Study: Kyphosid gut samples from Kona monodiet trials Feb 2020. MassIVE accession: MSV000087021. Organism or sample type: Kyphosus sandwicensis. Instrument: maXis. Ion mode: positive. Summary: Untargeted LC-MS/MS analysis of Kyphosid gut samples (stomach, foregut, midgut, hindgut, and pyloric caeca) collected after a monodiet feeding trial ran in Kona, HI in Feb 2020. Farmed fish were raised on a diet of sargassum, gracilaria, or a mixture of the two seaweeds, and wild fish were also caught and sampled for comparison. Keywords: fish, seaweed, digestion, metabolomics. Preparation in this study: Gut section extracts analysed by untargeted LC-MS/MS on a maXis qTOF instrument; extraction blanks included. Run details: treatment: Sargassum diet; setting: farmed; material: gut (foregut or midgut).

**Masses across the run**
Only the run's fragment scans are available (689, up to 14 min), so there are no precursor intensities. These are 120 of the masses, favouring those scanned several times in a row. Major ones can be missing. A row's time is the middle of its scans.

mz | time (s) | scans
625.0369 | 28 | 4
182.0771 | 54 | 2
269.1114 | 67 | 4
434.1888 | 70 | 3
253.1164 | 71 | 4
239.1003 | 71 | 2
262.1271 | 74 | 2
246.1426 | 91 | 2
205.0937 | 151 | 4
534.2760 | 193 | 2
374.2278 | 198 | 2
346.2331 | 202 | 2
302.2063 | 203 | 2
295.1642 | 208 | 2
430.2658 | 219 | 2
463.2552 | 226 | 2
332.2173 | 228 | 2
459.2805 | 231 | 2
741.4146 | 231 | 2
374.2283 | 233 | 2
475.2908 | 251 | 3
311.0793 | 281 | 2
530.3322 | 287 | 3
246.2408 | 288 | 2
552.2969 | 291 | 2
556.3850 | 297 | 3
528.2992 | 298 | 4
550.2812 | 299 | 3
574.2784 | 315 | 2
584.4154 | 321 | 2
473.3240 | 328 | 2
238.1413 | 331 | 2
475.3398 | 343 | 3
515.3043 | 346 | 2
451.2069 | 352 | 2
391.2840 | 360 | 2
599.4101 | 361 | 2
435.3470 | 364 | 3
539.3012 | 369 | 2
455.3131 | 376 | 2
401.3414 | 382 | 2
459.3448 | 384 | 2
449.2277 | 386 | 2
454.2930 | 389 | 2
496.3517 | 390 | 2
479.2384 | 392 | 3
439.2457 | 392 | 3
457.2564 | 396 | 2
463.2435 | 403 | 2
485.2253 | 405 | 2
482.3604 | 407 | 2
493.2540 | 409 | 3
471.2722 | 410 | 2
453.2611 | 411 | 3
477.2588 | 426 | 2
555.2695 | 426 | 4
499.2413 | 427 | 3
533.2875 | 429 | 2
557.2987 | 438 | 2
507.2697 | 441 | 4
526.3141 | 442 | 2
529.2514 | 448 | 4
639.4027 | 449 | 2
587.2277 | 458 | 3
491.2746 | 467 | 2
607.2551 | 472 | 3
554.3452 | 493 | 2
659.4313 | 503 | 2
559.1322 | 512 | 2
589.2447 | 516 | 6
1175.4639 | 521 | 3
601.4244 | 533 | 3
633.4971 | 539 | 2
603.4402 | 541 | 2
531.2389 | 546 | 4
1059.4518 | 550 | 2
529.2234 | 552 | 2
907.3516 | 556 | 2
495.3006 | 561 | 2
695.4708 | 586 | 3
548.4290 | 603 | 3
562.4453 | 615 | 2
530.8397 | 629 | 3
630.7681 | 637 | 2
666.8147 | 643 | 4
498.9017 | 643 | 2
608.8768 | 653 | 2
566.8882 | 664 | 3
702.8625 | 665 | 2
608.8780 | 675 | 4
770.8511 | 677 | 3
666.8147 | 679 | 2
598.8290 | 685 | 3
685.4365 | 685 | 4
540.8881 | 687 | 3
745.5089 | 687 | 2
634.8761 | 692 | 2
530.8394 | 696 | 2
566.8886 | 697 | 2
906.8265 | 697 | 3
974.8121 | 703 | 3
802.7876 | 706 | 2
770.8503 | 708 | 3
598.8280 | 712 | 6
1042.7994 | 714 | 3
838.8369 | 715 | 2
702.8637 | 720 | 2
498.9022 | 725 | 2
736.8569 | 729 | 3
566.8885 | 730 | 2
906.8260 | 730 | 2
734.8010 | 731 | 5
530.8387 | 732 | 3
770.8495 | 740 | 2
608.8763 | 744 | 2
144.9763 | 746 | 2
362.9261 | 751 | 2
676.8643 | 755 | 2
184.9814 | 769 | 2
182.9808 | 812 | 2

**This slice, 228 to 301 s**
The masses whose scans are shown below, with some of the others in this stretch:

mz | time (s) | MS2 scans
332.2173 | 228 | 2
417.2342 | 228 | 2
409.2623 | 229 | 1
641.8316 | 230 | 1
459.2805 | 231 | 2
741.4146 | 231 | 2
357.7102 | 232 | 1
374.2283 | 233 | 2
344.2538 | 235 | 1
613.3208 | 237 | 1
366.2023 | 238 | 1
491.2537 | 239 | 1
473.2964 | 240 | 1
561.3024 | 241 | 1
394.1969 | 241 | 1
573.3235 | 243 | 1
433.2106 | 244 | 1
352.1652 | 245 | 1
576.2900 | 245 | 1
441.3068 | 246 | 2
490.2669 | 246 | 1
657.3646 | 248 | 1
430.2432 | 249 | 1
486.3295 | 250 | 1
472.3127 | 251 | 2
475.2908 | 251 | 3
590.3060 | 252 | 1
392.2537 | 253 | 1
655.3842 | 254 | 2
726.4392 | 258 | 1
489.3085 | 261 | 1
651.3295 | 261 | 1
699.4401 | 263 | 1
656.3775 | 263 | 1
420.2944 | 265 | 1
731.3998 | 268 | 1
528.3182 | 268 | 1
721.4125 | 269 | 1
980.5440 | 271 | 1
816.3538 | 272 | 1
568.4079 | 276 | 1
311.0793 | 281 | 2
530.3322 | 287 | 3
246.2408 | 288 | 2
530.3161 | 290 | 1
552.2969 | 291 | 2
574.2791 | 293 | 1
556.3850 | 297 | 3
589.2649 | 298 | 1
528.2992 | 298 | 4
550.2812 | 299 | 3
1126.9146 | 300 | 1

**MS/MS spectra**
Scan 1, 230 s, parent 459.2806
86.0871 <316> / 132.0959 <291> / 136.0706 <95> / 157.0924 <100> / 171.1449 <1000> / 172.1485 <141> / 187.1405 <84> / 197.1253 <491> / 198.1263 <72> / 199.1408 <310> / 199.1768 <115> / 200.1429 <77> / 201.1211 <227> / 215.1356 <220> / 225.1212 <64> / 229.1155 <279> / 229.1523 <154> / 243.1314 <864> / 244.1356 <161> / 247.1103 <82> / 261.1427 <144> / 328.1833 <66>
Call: Best ion formula, uncertain: C21H39N4O7+. This scan alone may not settle the call. Some main peaks are unassigned, so the spectrum may be mixed.

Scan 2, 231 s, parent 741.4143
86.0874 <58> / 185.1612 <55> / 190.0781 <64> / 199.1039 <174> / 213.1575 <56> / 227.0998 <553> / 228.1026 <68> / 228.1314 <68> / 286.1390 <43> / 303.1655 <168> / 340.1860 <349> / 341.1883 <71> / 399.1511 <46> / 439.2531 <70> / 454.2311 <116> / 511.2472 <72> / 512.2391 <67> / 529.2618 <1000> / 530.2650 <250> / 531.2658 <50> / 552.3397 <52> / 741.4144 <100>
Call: Peaks explained: 340.1860 C16H26N3O5+, 303.1655 C12H23N4O5+, 199.1039 C4H15N4O5+. Ion C33H57N8O11+, likely [M+H]+ of C33H56N8O11; structure open. Likely class: Polypeptides.

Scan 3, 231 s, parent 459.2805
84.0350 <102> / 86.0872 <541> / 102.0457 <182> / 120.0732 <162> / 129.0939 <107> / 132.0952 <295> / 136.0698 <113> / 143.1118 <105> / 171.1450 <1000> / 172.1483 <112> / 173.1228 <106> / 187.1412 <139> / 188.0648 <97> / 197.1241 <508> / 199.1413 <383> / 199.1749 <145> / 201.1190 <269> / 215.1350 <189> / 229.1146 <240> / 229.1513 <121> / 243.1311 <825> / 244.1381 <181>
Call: Best ion formula, uncertain: C21H39N4O7+. This scan alone may not settle the call. Some main peaks are unassigned, so the spectrum may be mixed.

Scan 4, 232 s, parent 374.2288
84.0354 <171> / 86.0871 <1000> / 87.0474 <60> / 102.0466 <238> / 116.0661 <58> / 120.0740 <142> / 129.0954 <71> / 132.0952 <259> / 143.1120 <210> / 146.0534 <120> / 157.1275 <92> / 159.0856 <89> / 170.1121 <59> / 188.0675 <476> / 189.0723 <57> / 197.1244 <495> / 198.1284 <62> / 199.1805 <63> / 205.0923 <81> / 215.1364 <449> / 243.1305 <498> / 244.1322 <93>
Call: The ion is C17H32N3O6+. This scan alone may not settle the call. Some main peaks are unassigned, so the spectrum may be mixed.

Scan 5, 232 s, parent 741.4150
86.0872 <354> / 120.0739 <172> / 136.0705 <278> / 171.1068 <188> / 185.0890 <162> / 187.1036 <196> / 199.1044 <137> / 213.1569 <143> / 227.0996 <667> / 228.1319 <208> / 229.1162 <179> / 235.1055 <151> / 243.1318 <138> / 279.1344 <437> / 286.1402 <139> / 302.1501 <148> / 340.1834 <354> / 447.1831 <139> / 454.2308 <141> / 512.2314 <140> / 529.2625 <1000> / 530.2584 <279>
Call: Ion C33H57N8O11+, likely [M+H]+ of C33H56N8O11; structure open. Likely class: Polypeptides. This scan alone may not settle the call.

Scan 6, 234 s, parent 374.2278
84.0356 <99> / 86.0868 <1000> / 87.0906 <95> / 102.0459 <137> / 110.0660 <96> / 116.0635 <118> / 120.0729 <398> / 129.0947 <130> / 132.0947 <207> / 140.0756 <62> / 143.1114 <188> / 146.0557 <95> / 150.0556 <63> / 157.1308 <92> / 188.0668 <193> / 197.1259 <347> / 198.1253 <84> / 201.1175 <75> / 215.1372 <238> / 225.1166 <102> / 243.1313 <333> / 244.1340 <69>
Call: Best ion formula, uncertain: C17H32N3O6+. This scan alone may not settle the call. Some main peaks are unassigned, so the spectrum may be mixed.

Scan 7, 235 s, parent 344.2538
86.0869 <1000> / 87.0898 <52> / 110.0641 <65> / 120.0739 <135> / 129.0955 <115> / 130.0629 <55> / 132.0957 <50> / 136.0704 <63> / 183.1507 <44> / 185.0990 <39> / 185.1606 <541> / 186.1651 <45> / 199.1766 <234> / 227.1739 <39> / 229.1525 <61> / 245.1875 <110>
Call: Best ion formula, uncertain: C17H34N3O4+. This scan alone may not settle the call. Some main peaks are unassigned, so the spectrum may be mixed.

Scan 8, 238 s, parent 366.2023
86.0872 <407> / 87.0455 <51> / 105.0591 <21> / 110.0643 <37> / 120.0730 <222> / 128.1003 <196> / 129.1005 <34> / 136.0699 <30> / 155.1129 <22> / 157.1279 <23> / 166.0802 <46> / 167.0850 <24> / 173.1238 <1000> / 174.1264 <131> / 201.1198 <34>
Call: Best ion formula, uncertain: C18H28N3O5+. Some main peaks are unassigned, so the spectrum may be mixed.

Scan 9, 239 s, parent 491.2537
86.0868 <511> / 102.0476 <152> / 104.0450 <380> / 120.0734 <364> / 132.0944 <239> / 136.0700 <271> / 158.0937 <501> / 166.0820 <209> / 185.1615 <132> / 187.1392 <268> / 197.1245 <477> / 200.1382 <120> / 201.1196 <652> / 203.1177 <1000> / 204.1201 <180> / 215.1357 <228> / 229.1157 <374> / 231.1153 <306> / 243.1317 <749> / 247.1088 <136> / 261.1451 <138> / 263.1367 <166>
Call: The ion is C21H39N4O7S+. This scan alone may not settle the call.

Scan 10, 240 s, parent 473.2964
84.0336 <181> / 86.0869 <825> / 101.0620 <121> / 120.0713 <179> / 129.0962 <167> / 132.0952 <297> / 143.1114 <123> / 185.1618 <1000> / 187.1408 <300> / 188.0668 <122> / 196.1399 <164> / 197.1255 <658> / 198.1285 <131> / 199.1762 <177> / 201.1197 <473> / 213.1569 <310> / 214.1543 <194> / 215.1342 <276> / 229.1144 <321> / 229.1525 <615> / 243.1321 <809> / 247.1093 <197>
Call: Best ion formula, uncertain: C22H41N4O7+. This scan alone may not settle the call. Some main peaks are unassigned, so the spectrum may be mixed.

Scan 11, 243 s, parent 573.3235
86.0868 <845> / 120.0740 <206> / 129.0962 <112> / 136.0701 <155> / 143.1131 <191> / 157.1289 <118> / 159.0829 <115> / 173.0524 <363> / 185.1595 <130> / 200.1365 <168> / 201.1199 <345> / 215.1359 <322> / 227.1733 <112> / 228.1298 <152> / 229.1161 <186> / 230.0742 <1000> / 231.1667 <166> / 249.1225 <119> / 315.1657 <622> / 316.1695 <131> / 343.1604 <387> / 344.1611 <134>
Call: Best ion formula, uncertain: C25H45N6O9+. The call may need more than this one scan.

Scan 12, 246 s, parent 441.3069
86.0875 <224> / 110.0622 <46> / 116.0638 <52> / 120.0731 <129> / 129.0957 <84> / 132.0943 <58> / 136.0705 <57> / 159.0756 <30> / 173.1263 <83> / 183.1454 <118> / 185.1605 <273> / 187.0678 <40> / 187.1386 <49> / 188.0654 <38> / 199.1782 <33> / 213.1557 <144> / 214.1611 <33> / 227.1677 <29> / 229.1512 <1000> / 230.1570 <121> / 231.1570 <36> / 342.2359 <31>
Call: Ion C22H41N4O5+, likely [M+H]+ of C22H40N4O5; structure open. Some main peaks are unassigned, so the spectrum may be mixed.

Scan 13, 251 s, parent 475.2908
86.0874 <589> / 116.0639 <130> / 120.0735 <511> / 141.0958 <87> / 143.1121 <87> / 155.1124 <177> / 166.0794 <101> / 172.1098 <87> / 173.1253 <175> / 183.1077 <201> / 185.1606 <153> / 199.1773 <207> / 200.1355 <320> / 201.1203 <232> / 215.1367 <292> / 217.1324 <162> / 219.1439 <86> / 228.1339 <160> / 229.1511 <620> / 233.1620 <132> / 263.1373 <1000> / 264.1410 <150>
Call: The ion is C25H39N4O5+. This scan alone may not settle the call. Some main peaks are unassigned, so the spectrum may be mixed.

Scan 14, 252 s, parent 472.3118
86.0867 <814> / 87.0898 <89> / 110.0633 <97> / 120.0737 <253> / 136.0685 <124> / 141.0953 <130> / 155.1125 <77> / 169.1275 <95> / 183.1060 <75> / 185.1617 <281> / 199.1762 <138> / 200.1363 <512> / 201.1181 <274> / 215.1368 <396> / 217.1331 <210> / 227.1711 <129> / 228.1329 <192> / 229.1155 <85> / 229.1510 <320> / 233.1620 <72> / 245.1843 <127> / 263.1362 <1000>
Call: Best ion formula, uncertain: C22H42N5O6+. This scan alone may not settle the call.

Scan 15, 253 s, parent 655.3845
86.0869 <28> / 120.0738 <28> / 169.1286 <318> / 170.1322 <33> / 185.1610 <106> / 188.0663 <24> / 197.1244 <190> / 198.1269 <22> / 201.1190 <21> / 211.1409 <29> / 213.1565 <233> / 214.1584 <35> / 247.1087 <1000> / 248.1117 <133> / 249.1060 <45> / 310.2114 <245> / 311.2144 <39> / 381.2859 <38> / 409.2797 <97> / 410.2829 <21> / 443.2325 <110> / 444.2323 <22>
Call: Best ion formula, uncertain: C31H55N6O7S+.

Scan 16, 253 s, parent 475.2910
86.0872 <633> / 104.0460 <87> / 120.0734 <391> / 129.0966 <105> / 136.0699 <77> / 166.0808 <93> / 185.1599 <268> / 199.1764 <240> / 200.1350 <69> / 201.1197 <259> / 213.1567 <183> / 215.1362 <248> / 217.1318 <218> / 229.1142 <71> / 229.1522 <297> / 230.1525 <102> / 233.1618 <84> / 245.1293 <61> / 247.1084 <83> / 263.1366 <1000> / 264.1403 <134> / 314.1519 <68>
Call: The ion is C25H39N4O5+. This scan alone may not settle the call. Some main peaks are unassigned, so the spectrum may be mixed.

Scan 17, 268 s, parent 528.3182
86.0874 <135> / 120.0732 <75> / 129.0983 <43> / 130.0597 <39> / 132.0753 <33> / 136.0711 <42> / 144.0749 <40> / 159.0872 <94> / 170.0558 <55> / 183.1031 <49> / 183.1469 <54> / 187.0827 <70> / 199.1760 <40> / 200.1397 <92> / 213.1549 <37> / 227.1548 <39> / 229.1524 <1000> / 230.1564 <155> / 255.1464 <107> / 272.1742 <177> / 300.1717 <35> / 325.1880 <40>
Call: Best ion formula, uncertain: C28H42N5O5+. This scan alone may not settle the call.

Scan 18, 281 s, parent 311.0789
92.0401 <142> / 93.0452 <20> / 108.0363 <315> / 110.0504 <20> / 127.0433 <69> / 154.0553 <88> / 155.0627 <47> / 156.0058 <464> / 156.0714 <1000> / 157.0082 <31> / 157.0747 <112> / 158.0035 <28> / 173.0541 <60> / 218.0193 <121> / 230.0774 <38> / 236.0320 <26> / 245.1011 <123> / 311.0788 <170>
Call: Likely Sulfadimethoxine, COc1cc(NS(=O)(=O)c2ccc(N)cc2)nc(OC)n1 or a close isomer (C12H14N4O4S, [M+H]+).
Structure candidates for C12H14N4O4S [M+H]+, most likely first: Sulfadimethoxine, COc1cc(NS(=O)(=O)c2ccc(N)cc2)nc(OC)n1: 0.24; Sulfadoxine, COc1ncnc(NS(=O)(=O)c2ccc(N)cc2)c1OC: 0.11; sulphamoprine, COc1cc(OC)nc(NS(=O)(=O)c2ccc(N)cc2)n1: 0.03; not listed: 0.62

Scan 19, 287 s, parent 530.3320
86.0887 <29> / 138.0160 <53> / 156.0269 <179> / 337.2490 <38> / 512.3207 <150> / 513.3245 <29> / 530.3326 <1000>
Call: Mass differences fit H2O to 512.3207. Formula candidates: C25H49NNaO9+ 0.15. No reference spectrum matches.

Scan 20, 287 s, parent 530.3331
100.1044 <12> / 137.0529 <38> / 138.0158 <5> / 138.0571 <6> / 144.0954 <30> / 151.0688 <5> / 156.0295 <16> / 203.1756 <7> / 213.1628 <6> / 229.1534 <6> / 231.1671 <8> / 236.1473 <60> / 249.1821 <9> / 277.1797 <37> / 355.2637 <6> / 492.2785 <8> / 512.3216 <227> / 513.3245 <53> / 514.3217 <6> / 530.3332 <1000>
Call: Mass differences fit H2O to 512.3216. Fragments with one fitting formula: 156.0295 C6H6NO4+. Formula: undetermined. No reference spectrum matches.

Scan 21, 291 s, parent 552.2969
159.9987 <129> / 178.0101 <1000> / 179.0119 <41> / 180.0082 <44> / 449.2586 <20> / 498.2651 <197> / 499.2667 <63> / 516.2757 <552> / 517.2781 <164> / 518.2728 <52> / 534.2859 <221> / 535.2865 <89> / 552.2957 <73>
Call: Ion C27H47NNaO7S+, likely [M+Na]+ of C27H47NO7S; structure open. Likely class: Steroids and steroid derivatives.
Structure candidates for C27H47NO7S [M+Na]+, most likely first: CC(CCC(=O)NC(CO)CS(=O)(=O)O)C1CCC2C3CCC4CC(O)CCC4(C)C3CC(O)C12C: 0.30; CC(CCC(=O)NC(CO)CS(=O)(=O)O)C1CCC2C3C(O)CC4CC(O)CCC4(C)C3CCC12C (in silico): 0.11; not listed: 0.59

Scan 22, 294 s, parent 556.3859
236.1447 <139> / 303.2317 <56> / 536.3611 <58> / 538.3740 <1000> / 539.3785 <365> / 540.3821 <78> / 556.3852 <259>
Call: Mass differences fit H2O to 538.3740. Peaks explained: 538.3740 C30H52NO7+, 303.2317 C20H31O2+, 236.1447 C17H18N+. Best ion formula, uncertain: C30H54NO8+.

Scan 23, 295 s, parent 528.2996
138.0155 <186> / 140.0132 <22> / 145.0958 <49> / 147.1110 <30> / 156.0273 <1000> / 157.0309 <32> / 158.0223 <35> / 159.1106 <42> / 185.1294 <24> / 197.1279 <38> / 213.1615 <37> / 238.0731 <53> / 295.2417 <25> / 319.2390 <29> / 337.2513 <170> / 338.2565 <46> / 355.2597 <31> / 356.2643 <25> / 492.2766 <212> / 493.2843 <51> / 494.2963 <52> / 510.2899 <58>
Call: Mass differences fit 2 H2O to 492.2766. Ion C27H46NO7S+, likely [M+H]+ of C27H45NO7S; structure open. Likely class: Steroids and steroid derivatives. This scan alone may not settle the call.
Structure candidates for C27H45NO7S [M+H]+, most likely first: CC(CCC(=O)NC(CO)CS(=O)(=O)O)C1CCC2C3C(=O)CC4CC(O)CCC4(C)C3CCC12C (in silico): 0.16; not listed: 0.84

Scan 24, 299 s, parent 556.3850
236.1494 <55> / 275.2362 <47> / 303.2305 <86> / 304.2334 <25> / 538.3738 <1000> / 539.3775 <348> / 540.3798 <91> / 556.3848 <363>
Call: Mass differences fit H2O to 538.3738. Assigned ions: 538.3738 C30H52NO7+, 303.2305 C20H31O2+, 275.2362 C19H31O+, 236.1494 C10H22NO5+. Best ion formula, uncertain: C30H54NO8+.

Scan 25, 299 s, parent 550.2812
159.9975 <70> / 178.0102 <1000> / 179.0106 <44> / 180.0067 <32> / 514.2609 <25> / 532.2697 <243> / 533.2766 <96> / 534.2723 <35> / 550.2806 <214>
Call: Elutes with scan 23, and the two masses fit one molecule, C27H45NO7S, as [M+H]+ there and [M+Na]+ here. The ion is then C27H45NNaO7S+.
Structure candidates for C27H45NO7S [M+Na]+, most likely first: CC(CCC(=O)NC(CO)CS(=O)(=O)O)C1CCC2C3C(O)CC4CC(=O)CCC4(C)C3CCC12C (in silico): 0.14; not listed: 0.86

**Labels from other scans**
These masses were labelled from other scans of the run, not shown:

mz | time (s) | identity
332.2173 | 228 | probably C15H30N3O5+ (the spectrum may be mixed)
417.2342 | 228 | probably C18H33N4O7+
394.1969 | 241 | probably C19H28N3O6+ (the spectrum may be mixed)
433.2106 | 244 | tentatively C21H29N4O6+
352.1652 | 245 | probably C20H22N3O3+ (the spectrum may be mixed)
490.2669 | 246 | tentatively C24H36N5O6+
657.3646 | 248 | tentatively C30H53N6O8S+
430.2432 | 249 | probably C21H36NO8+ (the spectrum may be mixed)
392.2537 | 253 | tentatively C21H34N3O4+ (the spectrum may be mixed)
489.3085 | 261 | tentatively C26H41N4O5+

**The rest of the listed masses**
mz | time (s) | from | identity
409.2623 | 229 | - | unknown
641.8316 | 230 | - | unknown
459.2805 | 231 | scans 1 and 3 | tentatively C21H39N4O7+ (the spectrum may be mixed)
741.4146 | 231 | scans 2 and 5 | probably C33H56N8O11 [M+H]+
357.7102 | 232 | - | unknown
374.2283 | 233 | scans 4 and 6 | probably C17H32N3O6+ (the spectrum may be mixed)
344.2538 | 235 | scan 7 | tentatively C17H34N3O4+ (the spectrum may be mixed)
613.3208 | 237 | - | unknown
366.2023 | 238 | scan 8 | tentatively C18H28N3O5+ (the spectrum may be mixed)
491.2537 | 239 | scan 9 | probably C21H39N4O7S+
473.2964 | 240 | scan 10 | tentatively C22H41N4O7+ (the spectrum may be mixed)
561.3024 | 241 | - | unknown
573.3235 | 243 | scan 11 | tentatively C25H45N6O9+
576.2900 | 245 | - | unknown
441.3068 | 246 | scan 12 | probably C22H40N4O5 [M+H]+ (the spectrum may be mixed)
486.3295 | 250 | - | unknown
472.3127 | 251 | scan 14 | tentatively C22H42N5O6+
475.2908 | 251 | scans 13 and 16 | probably C25H39N4O5+ (the spectrum may be mixed)
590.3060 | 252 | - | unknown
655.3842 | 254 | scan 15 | tentatively C31H55N6O7S+
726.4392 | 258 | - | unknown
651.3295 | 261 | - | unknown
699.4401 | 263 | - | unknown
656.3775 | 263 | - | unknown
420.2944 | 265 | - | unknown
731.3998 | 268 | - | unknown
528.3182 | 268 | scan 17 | tentatively C28H42N5O5+
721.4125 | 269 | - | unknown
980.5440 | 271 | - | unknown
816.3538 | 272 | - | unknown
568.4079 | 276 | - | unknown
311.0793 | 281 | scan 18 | likely Sulfadimethoxine or an isomer, C12H14N4O4S [M+H]+, often an added standard
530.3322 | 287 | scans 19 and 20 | unknown
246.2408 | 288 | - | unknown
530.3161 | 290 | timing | probably [M+H]+ of the molecule that gives 552.2969 (C27H47NO7S)
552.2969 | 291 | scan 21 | probably C27H47NO7S [M+Na]+
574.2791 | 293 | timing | probably [M+2Na-H]+ of the molecule that gives 552.2969 (C27H47NO7S)
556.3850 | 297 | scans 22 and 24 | tentatively C30H54NO8+
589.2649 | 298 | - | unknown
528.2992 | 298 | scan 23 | probably C27H45NO7S [M+H]+
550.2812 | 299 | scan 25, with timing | probably [M+Na]+ of the molecule that gives 528.2992 (C27H45NO7S)
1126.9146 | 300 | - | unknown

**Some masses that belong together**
- At 291 s, 3 masses probably come from one molecule, C27H47NO7S: 552.2969 [M+Na]+, 530.3161 [M+H]+ and 574.2791 [M+2Na-H]+.
- At 298 s, 2 masses probably come from one molecule, C27H45NO7S: 528.2992 [M+H]+ and 550.2812 [M+Na]+.